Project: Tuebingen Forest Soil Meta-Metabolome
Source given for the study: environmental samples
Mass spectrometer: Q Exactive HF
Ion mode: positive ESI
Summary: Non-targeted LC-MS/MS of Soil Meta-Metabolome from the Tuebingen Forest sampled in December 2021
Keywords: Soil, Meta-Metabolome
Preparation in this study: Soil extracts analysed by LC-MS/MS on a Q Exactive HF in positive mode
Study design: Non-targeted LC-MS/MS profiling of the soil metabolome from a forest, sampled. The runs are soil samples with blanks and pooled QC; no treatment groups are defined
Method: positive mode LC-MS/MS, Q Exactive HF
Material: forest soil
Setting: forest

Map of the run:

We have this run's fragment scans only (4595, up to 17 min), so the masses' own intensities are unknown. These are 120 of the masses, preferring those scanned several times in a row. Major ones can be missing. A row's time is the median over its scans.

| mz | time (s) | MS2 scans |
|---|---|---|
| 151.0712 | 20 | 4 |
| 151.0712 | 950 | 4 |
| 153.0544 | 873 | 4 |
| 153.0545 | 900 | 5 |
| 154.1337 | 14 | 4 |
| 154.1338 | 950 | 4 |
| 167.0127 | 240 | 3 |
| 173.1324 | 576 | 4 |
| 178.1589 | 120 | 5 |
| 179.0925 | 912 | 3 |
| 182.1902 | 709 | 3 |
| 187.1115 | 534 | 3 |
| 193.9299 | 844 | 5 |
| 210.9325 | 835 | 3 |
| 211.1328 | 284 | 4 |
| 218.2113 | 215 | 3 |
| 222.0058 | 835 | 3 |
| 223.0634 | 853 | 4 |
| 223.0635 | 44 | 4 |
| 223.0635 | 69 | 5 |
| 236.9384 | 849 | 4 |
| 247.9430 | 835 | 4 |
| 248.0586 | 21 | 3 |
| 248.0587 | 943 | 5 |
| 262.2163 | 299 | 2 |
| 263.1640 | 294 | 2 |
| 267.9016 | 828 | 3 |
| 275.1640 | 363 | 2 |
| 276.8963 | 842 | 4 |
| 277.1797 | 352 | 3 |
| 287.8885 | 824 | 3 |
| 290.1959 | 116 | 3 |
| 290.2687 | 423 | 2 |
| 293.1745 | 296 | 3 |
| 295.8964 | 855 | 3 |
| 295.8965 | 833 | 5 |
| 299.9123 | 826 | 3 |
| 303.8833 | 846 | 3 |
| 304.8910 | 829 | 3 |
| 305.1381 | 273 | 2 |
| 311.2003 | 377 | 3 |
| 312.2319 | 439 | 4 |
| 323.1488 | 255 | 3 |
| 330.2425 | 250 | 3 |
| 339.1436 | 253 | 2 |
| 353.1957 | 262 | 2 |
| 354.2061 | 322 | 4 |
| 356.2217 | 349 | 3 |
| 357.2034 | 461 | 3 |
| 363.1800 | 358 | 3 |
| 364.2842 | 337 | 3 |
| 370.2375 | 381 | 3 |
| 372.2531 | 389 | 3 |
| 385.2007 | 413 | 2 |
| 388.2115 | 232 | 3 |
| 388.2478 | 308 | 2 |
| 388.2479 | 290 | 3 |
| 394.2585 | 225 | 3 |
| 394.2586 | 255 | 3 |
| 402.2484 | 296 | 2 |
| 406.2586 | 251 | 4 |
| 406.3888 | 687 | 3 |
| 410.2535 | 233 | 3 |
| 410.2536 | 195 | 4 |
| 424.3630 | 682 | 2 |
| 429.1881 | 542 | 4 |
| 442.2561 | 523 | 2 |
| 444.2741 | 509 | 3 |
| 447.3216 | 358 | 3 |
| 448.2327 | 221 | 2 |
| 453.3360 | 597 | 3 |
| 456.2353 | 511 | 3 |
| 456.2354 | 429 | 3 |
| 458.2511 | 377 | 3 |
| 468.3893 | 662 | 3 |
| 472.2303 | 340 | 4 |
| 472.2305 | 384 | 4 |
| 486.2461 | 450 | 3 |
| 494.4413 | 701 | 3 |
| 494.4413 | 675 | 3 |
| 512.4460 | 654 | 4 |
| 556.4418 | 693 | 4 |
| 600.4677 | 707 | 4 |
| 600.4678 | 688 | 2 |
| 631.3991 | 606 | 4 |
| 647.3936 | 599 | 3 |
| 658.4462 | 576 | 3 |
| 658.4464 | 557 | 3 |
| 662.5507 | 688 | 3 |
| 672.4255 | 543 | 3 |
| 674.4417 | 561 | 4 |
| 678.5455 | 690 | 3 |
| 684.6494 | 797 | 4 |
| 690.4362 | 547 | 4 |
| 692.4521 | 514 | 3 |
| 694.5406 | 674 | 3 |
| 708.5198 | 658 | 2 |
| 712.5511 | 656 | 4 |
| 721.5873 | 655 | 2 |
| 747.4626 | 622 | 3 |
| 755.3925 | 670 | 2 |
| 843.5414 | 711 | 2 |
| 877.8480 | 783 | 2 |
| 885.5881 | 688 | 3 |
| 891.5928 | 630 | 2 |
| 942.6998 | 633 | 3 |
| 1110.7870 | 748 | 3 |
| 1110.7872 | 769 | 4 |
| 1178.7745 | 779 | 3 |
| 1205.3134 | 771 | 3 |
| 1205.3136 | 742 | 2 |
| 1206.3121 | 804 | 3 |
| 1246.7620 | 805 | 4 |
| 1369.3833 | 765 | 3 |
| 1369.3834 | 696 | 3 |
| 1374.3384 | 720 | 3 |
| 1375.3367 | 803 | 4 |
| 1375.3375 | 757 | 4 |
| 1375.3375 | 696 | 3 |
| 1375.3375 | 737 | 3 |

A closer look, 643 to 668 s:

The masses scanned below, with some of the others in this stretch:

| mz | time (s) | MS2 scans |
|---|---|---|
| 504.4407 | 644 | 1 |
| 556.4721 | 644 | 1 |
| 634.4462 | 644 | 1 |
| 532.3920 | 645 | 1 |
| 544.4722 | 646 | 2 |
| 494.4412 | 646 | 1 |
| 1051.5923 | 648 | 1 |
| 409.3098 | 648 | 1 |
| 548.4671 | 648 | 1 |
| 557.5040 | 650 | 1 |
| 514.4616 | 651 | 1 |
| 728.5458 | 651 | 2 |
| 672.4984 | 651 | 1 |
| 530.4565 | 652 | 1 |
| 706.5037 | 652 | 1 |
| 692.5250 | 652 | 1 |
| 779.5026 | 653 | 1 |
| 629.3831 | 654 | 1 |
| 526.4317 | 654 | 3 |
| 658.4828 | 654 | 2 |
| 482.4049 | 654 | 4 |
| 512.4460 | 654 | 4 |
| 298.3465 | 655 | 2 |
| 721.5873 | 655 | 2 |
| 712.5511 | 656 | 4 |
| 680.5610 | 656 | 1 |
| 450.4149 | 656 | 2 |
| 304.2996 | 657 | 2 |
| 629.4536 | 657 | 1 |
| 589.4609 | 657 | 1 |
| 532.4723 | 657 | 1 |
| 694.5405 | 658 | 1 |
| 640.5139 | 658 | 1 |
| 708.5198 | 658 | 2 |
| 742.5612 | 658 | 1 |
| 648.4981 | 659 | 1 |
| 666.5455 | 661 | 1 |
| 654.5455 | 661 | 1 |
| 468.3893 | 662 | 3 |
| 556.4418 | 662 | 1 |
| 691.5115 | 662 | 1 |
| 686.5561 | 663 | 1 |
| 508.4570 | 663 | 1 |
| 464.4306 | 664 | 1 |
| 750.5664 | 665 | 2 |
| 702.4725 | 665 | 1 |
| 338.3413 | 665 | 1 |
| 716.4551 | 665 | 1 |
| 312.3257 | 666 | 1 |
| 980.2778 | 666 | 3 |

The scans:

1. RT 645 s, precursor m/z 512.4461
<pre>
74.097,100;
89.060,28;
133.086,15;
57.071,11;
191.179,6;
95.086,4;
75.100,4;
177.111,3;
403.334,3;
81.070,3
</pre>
Best ion formula, uncertain: C34H58NO2+. Estimated probability 0.71.
Annotated peaks: 57.071 C4H9+; 191.179 C14H23+

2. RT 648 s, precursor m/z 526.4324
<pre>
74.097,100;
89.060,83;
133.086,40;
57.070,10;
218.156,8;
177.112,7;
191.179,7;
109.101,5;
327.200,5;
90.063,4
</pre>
Best ion formula, uncertain: C27H60NO8+. Estimated probability 0.62. Likely class: Organooxygen compounds.
Annotated peaks: 57.070 C4H9+; 109.101 C8H13+; 191.179 C14H23+

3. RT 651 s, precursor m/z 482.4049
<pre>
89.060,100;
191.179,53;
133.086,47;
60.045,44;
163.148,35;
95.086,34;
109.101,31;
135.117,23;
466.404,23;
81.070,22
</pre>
The ion is C25H56NO7+. Estimated probability 0.93. Likely class: Organooxygen compounds. A better scan would help confirm this.
Annotated peaks: 81.070 C6H9+; 95.086 C7H11+; 109.101 C8H13+; 163.148 C12H19+; 191.179 C14H23+

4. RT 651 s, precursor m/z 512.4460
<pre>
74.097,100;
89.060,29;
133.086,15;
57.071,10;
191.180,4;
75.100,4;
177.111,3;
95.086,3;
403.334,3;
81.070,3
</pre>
Best ion formula, uncertain: C34H58NO2+. Estimated probability 0.71.
Annotated peaks: 57.071 C4H9+; 191.180 C14H23+

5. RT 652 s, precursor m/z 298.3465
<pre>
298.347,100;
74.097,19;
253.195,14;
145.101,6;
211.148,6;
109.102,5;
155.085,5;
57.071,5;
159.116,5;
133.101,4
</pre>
The ion is C20H44N+.

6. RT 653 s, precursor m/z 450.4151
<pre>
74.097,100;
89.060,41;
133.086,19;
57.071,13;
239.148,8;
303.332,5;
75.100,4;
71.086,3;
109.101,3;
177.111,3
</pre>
Best ion formula, uncertain: C25H56NO5+. Estimated probability 0.66.
Annotated peaks: 57.071 C4H9+

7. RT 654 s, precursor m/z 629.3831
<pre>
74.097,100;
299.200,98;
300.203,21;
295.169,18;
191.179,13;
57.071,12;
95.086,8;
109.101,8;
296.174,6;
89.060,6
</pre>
Best ion formula, uncertain: C40H53O6+. This ion alone may not settle the call. Estimated probability 0.63.
Annotated peaks: 57.071 C4H9+; 95.086 C7H11+; 109.101 C8H13+; 191.179 C14H23+; 295.169 C20H23O2+; 299.200 C20H27O2+

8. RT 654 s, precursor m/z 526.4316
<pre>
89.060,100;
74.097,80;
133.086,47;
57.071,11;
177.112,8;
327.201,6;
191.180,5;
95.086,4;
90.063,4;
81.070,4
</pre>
Best ion formula, uncertain: C27H60NO8+. Estimated probability 0.62. Likely class: Organooxygen compounds.
Annotated peaks: 57.071 C4H9+; 95.086 C7H11+; 191.180 C14H23+; 327.201 C14H31O8+

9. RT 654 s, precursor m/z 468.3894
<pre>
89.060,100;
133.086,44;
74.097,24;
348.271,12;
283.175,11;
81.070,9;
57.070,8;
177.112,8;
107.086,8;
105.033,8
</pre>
Best ion formula, uncertain: C24H54NO7+. Estimated probability 0.77. Likely class: Organooxygen compounds.
Annotated peaks: 57.070 C4H9+; 81.070 C6H9+; 105.033 C7H5O+; 107.086 C8H11+; 283.175 C12H27O7+

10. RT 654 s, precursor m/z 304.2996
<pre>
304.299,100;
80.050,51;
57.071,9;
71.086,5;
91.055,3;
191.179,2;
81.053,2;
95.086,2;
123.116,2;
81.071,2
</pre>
[M]+ of C21H38N; probably Cetylpyridinium, CCCCCCCCCCCCCCCC[n+]1ccccc1 or a near isomer. Estimated probability 0.86. Likely class: Pyridines and derivatives. A better scan would help confirm this.
Annotated peaks: 57.071 C4H9+; 71.086 C5H11+; 80.050 C5H6N+; 91.055 C7H7+; 191.179 C14H23+; 304.299 C21H38N+ (precursor)

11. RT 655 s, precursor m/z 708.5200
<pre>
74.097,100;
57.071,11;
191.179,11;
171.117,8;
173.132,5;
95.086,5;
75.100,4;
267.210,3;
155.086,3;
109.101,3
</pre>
Best ion formula, uncertain: C44H70NO6+. Estimated probability 0.53.
Annotated peaks: 57.071 C4H9+; 95.086 C7H11+; 191.179 C14H23+

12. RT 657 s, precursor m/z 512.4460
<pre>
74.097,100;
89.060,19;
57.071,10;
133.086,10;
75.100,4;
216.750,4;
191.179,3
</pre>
Best ion formula, uncertain: C34H58NO2+. Estimated probability 0.71.
Annotated peaks: 57.071 C4H9+

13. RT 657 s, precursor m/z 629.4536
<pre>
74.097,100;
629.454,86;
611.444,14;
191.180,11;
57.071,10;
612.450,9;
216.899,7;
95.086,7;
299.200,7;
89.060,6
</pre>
Best ion formula, uncertain: C40H62NaO4+. This ion alone may not settle the call.

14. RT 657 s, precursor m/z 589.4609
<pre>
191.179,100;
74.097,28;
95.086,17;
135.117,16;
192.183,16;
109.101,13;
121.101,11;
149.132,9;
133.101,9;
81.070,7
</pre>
The ion is C40H61O3+. Estimated probability 0.93.
Annotated peaks: 81.070 C6H9+; 95.086 C7H11+; 109.101 C8H13+; 149.132 C11H17+; 191.179 C14H23+

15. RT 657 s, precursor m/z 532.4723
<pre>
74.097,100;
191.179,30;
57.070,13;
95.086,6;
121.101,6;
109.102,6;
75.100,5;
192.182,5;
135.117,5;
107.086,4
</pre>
The ion is C34H62NO3+. Estimated probability 0.93.
Annotated peaks: 57.070 C4H9+; 95.086 C7H11+; 107.086 C8H11+; 109.102 C8H13+; 191.179 C14H23+

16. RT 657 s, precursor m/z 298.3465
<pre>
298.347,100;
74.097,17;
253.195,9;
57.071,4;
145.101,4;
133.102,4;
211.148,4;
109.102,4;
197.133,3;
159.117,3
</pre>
The ion is C20H44N+.

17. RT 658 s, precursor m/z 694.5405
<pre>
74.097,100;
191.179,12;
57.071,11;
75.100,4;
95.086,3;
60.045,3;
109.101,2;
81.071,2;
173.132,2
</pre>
Best ion formula, uncertain: C44H72NO5+. Estimated probability 0.53.
Annotated peaks: 57.071 C4H9+; 74.097 C4H12N+; 191.179 C14H23+

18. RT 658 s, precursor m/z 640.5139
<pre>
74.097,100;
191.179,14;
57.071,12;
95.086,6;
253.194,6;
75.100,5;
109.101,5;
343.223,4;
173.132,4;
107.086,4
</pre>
Best ion formula, uncertain: C37H70NO7+. Estimated probability 0.69.
Annotated peaks: 57.071 C4H9+; 95.086 C7H11+; 109.101 C8H13+; 191.179 C14H23+; 253.194 C19H25+

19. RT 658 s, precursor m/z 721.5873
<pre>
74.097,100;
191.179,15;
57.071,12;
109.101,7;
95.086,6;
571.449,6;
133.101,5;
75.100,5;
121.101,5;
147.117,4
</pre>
Low-mass fragments fit 109.101 C8H13+, 95.086 C7H11+. Formula: undetermined. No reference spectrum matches.

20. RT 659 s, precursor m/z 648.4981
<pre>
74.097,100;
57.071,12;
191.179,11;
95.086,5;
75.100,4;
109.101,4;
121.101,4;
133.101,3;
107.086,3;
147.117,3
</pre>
The ion is C42H66NO4+. Estimated probability 0.94.
Annotated peaks: 57.071 C4H9+; 95.086 C7H11+; 191.179 C14H23+

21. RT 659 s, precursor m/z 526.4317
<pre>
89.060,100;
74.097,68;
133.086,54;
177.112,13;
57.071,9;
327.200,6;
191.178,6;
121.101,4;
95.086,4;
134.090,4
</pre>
Best ion formula, uncertain: C27H60NO8+. Estimated probability 0.62. Likely class: Organooxygen compounds.
Annotated peaks: 57.071 C4H9+

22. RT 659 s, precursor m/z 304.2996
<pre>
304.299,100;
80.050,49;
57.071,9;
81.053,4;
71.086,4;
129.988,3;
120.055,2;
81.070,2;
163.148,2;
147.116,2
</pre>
[M]+ of C21H38N; probably Cetylpyridinium, CCCCCCCCCCCCCCCC[n+]1ccccc1 or a near isomer. A better scan would help confirm this. Estimated probability 0.86.
Annotated peaks: 57.071 C4H9+; 71.086 C5H11+; 80.050 C5H6N+; 304.299 C21H38N+ (precursor)

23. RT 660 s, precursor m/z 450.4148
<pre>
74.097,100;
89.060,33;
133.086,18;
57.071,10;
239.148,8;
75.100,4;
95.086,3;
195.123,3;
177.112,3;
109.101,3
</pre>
Best ion formula, uncertain: C25H56NO5+. Estimated probability 0.66.
Annotated peaks: 57.071 C4H9+

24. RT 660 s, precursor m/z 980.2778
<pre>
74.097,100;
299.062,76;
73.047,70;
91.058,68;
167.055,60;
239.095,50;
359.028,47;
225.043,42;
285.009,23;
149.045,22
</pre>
Likely siloxane background ion. Estimated probability 0.95.

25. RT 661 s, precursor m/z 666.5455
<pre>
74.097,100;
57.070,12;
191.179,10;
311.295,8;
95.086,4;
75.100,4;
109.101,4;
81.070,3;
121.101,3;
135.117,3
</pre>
Best ion formula, uncertain: C43H72NO4+. Estimated probability 0.59.
Annotated peaks: 57.070 C4H9+; 95.086 C7H11+; 191.179 C14H23+; 311.295 C20H39O2+

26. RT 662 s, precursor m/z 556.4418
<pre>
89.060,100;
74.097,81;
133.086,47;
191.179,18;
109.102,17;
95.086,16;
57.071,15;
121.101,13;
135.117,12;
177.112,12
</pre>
Best ion formula, uncertain: C28H62NO9+. Estimated probability 0.85.
Annotated peaks: 57.071 C4H9+; 89.060 C4H9O2+; 95.086 C7H11+; 109.102 C8H13+; 177.112 C8H17O4+; 191.179 C14H23+

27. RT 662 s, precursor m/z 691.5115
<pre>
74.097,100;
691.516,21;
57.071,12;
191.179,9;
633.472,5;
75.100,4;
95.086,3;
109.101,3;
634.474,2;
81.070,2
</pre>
Best ion formula, uncertain: C44H68NO5+. The selected precursor is its M+1 isotope peak. Estimated probability 0.62.

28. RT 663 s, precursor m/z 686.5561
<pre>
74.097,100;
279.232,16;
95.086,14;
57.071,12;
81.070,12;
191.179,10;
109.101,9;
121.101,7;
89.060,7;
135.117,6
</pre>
Formula candidates: C39H76NO8+ 0.87. The first would be C39H75NO8 as [M+H]+. If C39H76NO8+: fragment formulas: 279.232 C18H31O2+, 191.179 C14H23+, 109.101 C8H13+, 95.086 C7H11+, 81.070 C6H9+, 74.097 C4H12N+, 57.071 C4H9+. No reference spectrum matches.

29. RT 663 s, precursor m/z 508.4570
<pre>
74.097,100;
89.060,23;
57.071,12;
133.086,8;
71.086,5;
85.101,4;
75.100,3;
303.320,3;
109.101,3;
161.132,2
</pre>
The ion is C28H62NO6+. A better scan would help confirm this. Estimated probability 0.90.
Annotated peaks: 57.071 C4H9+; 71.086 C5H11+

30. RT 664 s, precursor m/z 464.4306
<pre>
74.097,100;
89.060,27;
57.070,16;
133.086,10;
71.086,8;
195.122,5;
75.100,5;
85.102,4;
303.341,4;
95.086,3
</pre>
The ion is C26H58NO5+. Estimated probability 0.96. Likely class: Organooxygen compounds. A better scan would help confirm this.
Annotated peaks: 57.070 C4H9+; 71.086 C5H11+; 85.102 C6H13+

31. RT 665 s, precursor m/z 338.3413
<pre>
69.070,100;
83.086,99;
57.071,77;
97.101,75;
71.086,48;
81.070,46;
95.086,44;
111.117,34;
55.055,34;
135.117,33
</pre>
Probably FA 22:1 amide, C22H43NO, as [M+H]+. Estimated probability 0.85.
Annotated peaks: 55.055 C4H7+; 57.071 C4H9+; 69.070 C5H9+; 71.086 C5H11+; 81.070 C6H9+; 83.086 C6H11+; 95.086 C7H11+; 97.101 C7H13+; 111.117 C8H15+

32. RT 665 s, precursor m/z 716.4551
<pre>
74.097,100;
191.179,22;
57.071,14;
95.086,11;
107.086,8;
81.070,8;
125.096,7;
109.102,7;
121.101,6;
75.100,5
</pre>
Low-mass fragments fit 125.096 C8H13O+, 109.102 C8H13+, 107.086 C8H11+, 95.086 C7H11+. Formula: undetermined. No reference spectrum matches.

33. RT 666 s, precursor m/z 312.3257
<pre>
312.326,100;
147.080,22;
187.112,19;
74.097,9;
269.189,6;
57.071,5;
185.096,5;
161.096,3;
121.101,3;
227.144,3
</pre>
Best ion formula, uncertain: C20H42NO+.

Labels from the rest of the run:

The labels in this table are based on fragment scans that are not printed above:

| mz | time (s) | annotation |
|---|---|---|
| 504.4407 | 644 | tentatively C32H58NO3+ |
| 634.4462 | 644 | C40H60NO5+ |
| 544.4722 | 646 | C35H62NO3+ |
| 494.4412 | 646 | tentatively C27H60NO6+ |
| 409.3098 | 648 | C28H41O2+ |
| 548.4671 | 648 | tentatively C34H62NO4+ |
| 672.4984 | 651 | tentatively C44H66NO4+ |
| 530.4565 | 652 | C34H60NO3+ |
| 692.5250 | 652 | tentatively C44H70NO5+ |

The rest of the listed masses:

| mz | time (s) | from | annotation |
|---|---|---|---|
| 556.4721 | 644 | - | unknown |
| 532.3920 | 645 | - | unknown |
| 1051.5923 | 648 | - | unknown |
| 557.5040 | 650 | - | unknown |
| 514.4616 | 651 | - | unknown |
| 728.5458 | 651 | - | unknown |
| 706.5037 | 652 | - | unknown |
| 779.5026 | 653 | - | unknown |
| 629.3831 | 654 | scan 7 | tentatively C40H53O6+ |
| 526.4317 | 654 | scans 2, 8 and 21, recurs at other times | tentatively C27H60NO8+ (perhaps background, or a peak's tail) |
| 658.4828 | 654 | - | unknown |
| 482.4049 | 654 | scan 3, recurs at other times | probably C25H56NO7+ (perhaps background, or a peak's tail) |
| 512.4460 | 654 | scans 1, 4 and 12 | tentatively C34H58NO2+ |
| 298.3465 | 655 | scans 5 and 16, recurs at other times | probably C20H44N+ (perhaps background, or a peak's tail) |
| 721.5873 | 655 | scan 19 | unknown |
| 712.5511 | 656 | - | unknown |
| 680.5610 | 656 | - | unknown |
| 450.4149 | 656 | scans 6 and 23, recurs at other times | tentatively C25H56NO5+ (perhaps background, or a peak's tail) |
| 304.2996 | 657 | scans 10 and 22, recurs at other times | likely Cetylpyridinium or an isomer, C21H38N [M]+, usually a lab contaminant (perhaps background, or a peak's tail) |
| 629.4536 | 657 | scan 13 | tentatively C40H62NaO4+ |
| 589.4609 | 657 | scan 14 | C40H61O3+ |
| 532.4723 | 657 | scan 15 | C34H62NO3+ |
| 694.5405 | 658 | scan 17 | tentatively C44H72NO5+ |
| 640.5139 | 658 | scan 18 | tentatively C37H70NO7+ |
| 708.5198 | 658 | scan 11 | tentatively C44H70NO6+ |
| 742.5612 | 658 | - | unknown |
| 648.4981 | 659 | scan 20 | C42H66NO4+ |
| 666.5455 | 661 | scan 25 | tentatively C43H72NO4+ |
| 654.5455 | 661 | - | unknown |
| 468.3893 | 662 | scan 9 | tentatively C24H54NO7+ |
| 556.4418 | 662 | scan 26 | tentatively C28H62NO9+ |
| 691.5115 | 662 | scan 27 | perhaps an isotope peak of C44H68NO5+ |
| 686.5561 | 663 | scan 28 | unknown |
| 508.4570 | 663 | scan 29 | probably C28H62NO6+ |
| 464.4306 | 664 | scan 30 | probably C26H58NO5+ |
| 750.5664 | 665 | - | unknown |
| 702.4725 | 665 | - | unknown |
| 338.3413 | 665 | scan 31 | likely FA 22:1 amide, C22H43NO [M+H]+, usually a lab contaminant |
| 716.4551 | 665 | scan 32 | unknown |
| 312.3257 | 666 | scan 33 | tentatively C20H42NO+ |
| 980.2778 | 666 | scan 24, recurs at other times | probably a siloxane background ion (perhaps background, or a peak's tail) |